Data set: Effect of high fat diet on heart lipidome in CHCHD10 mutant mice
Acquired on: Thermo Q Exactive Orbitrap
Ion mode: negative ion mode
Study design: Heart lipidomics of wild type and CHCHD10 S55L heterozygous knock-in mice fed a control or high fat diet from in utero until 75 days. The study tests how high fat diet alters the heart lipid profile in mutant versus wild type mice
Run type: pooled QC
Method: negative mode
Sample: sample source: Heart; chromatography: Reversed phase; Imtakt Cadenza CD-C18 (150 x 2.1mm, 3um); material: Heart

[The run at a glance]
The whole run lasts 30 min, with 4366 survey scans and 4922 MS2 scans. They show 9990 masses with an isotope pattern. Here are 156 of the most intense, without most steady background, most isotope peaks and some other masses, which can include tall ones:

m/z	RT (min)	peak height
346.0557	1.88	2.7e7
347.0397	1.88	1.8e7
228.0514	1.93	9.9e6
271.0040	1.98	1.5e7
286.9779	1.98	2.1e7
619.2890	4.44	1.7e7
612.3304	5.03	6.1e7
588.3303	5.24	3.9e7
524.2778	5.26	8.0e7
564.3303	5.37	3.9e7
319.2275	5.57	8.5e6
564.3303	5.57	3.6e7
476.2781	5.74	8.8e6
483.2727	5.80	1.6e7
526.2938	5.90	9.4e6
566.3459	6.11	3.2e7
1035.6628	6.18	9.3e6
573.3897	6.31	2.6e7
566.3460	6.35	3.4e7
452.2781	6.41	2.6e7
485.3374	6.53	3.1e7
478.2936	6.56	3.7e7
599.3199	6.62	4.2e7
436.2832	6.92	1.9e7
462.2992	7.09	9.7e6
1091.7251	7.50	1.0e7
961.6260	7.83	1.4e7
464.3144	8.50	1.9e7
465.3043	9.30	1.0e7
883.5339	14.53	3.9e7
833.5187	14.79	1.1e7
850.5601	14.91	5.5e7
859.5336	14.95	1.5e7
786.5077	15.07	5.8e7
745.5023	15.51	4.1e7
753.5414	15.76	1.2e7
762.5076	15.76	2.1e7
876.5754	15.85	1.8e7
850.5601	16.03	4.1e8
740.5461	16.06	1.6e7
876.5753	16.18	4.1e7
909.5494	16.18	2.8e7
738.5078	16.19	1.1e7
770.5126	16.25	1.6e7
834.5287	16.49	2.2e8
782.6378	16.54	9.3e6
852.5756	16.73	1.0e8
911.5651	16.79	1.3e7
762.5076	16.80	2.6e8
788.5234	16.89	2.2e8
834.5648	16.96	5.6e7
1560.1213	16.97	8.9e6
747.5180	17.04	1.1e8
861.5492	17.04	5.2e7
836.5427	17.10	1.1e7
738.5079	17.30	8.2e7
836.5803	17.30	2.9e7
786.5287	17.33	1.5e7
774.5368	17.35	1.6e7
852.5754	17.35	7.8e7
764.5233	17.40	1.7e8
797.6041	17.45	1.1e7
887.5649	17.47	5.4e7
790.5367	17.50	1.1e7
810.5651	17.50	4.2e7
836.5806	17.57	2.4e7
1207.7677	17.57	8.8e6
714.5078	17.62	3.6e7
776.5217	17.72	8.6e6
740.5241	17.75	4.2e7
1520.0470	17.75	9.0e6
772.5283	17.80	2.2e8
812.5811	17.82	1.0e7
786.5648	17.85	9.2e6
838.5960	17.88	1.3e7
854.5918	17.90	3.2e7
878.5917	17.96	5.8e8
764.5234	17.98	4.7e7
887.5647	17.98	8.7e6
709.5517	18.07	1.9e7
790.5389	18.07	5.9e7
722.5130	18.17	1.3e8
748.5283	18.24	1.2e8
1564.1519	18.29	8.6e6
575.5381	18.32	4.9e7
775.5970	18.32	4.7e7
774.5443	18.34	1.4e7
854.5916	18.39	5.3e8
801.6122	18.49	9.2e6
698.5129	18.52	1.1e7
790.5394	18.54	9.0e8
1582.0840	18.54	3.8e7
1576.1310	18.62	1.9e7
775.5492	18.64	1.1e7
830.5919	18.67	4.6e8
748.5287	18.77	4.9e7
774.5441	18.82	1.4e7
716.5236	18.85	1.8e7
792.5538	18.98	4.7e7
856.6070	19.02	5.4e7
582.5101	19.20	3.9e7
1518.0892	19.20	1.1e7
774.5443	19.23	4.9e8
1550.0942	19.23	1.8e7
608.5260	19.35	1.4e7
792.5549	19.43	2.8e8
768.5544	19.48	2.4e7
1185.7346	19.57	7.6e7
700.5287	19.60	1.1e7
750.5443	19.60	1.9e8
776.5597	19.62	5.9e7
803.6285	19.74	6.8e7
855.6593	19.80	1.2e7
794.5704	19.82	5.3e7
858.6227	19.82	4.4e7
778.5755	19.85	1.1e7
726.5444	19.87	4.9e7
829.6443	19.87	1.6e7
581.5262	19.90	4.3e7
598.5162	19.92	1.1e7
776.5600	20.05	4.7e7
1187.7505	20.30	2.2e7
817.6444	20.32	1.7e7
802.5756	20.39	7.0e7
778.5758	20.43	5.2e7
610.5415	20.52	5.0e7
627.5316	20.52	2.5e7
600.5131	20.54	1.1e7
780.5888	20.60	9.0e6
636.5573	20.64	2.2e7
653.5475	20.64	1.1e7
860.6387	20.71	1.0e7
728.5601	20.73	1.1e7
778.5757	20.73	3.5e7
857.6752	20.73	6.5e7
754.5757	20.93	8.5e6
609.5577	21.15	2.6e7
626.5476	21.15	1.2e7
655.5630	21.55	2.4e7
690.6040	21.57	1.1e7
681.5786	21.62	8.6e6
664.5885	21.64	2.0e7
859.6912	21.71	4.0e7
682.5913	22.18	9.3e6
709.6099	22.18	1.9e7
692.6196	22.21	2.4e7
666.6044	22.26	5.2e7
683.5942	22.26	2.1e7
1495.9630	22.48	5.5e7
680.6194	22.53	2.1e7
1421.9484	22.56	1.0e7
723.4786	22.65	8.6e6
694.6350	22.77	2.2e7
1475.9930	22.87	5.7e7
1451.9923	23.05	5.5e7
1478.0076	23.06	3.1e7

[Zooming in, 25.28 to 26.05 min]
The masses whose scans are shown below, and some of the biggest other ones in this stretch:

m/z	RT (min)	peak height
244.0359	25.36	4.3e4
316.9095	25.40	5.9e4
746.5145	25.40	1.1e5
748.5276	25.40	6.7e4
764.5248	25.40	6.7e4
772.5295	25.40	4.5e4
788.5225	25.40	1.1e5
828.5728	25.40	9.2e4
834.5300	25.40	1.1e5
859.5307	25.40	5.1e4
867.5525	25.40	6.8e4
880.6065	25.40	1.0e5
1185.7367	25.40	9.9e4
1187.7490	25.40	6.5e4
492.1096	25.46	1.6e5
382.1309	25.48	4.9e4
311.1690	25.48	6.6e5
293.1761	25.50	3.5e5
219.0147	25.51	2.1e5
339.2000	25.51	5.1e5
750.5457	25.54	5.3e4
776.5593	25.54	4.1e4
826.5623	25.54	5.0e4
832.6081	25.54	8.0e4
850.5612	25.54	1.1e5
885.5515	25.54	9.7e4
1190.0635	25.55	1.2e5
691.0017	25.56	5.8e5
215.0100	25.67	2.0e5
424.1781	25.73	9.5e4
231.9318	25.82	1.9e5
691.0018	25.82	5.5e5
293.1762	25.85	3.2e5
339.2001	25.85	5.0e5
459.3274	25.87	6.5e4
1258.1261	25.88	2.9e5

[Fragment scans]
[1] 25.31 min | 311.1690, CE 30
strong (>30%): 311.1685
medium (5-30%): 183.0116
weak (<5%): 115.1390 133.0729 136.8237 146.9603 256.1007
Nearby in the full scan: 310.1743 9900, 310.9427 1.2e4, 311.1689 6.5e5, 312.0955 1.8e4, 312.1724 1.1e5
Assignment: Formula candidates: C17H27O3S- 0.28. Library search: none.

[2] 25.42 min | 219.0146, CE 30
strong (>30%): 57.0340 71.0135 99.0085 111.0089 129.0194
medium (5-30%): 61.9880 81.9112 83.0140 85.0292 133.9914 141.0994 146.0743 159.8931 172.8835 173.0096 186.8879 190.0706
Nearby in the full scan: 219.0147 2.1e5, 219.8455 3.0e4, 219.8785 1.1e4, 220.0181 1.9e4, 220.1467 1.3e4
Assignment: Ion formula C7H7O8-; adduct and structure open.
Peaks:
57.0340 C3H5O-
71.0135 C3H3O2-
83.0140 C4H3O2-
85.0292 C4H5O2-
99.0085 C4H3O3-
111.0089 C5H3O3-
129.0194 C5H5O4-
173.0096 C6H5O6-

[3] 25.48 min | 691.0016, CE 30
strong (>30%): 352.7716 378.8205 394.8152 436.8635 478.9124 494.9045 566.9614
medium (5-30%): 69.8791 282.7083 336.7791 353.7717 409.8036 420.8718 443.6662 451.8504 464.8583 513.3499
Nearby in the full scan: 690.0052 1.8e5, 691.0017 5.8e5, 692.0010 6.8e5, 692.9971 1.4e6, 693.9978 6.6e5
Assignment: Likely inorganic or metal-containing ion.

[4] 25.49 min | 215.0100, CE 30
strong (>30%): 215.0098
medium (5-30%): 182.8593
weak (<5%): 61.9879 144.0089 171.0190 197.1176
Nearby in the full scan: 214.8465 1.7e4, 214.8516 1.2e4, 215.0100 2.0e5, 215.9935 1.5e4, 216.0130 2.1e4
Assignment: Likely inorganic or metal-containing ion.

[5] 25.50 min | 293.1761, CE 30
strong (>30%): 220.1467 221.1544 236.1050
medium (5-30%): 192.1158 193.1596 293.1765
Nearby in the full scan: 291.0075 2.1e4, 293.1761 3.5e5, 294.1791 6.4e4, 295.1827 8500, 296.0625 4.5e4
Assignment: Likely CC(C)(C)C1=CC(O)(CCC(=O)O)C=C(C(C)(C)C)C1=O or a close isomer (C17H26O4, [M-H]-).
Structure candidates for C17H26O4 [M-H]-, most likely first:
0.46 CC(C)(C)C1=CC(O)(CCC(=O)O)C=C(C(C)(C)C)C1=O
0.54 none of these
Peaks:
192.1158 C12H16O2-•
193.1596 C13H21O-
220.1467 C14H20O2-•
221.1544 C14H21O2-
236.1050 C13H16O4-•
293.1765 C17H25O4- (precursor)

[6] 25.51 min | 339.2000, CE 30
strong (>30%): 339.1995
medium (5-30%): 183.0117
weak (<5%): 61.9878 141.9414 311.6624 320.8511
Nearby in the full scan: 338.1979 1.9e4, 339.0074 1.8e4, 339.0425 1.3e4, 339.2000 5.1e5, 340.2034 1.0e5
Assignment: Formula candidates: C19H31O3S- 0.67. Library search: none.

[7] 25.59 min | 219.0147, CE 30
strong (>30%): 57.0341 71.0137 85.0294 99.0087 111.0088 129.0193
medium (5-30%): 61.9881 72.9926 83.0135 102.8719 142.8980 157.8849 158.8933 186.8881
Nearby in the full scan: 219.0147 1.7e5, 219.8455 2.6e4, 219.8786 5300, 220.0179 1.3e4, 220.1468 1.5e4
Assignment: Ion formula C7H7O8-; adduct and structure open.
Peaks:
57.0341 C3H5O-
71.0137 C3H3O2-
72.9926 C2HO3-
83.0135 C4H3O2-
85.0294 C4H5O2-
99.0087 C4H3O3-
111.0088 C5H3O3-
129.0193 C5H5O4-

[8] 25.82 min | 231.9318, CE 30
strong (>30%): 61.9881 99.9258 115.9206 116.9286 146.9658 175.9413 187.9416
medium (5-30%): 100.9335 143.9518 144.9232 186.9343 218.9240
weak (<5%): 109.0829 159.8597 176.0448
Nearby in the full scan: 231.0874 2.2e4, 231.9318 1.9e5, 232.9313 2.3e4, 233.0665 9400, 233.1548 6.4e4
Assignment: Likely inorganic or metal-containing ion.

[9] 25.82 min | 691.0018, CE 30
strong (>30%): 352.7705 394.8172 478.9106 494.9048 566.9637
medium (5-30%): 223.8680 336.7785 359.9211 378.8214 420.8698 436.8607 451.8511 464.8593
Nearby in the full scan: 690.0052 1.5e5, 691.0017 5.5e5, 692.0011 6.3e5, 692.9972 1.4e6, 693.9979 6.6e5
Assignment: Likely inorganic or metal-containing ion.

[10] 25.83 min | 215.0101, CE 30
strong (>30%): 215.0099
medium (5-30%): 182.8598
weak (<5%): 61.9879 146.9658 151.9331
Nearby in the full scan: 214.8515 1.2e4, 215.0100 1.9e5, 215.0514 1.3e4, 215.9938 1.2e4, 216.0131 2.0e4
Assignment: Likely inorganic or metal-containing ion.

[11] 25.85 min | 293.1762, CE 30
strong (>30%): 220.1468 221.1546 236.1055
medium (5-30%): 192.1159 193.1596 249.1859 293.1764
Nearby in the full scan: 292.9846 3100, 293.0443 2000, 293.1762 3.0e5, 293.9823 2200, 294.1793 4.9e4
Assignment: Likely CC(C)(C)C1=CC(O)(CCC(=O)O)C=C(C(C)(C)C)C1=O or a close isomer (C17H26O4, [M-H]-).
Structure candidates for C17H26O4 [M-H]-, most likely first:
0.46 CC(C)(C)C1=CC(O)(CCC(=O)O)C=C(C(C)(C)C)C1=O
0.54 none of these
Peaks:
193.1596 C13H21O-
220.1468 C14H20O2-•
221.1546 C14H21O2-
236.1055 C13H16O4-•
249.1859 C16H25O2-
293.1764 C17H25O4- (precursor)

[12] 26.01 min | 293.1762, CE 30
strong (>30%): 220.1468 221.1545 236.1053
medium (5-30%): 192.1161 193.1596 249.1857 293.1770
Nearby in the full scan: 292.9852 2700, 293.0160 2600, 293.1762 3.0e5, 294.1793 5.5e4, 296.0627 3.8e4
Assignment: Likely CC(C)(C)C1=CC(O)(CCC(=O)O)C=C(C(C)(C)C)C1=O or a close isomer (C17H26O4, [M-H]-).
Structure candidates for C17H26O4 [M-H]-, most likely first:
0.46 CC(C)(C)C1=CC(O)(CCC(=O)O)C=C(C(C)(C)C)C1=O
0.54 none of these
Peaks:
193.1596 C13H21O-
220.1468 C14H20O2-•
221.1545 C14H21O2-
236.1053 C13H16O4-•
249.1857 C16H25O2-
293.1770 C17H25O4- (precursor)

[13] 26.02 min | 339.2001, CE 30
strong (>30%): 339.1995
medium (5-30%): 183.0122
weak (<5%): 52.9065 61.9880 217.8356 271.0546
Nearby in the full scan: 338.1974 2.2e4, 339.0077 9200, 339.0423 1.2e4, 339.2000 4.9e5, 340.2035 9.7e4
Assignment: Formula candidates: C19H31O3S- 0.46. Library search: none.

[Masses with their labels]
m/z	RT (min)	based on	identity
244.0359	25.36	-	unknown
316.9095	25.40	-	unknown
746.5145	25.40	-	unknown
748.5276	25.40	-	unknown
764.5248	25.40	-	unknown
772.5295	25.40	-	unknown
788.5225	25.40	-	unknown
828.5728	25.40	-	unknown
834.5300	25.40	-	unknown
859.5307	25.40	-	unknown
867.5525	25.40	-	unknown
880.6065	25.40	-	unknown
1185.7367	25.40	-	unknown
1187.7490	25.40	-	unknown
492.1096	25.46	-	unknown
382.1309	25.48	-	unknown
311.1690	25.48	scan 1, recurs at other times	unknown (perhaps background, or a peak's tail)
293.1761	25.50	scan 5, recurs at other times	likely CC(C)(C)C1=CC(O)(CCC(=O)O)C=C(C(C)(C)C)C1=O or an isomer, C17H26O4 [M-H]-, usually a lab contaminant (perhaps background, or a peak's tail)
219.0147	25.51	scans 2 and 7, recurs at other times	C7H7O8- (perhaps background, or a peak's tail)
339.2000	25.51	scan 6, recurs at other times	unknown (perhaps background, or a peak's tail)
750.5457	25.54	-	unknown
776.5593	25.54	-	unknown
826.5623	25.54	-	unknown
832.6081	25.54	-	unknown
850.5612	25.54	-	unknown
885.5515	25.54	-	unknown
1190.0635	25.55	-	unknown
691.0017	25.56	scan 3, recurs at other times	probably an inorganic or metal-containing ion (perhaps background, or a peak's tail)
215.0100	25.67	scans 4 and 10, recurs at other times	probably an inorganic or metal-containing ion (perhaps background, or a peak's tail)
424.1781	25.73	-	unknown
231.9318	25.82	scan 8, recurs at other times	probably an inorganic or metal-containing ion (perhaps background, or a peak's tail)
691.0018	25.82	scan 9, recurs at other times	probably an inorganic or metal-containing ion (perhaps background, or a peak's tail)
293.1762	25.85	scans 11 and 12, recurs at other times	likely CC(C)(C)C1=CC(O)(CCC(=O)O)C=C(C(C)(C)C)C1=O or an isomer, C17H26O4 [M-H]-, usually a lab contaminant (perhaps background, or a peak's tail)
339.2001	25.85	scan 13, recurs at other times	unknown (perhaps background, or a peak's tail)
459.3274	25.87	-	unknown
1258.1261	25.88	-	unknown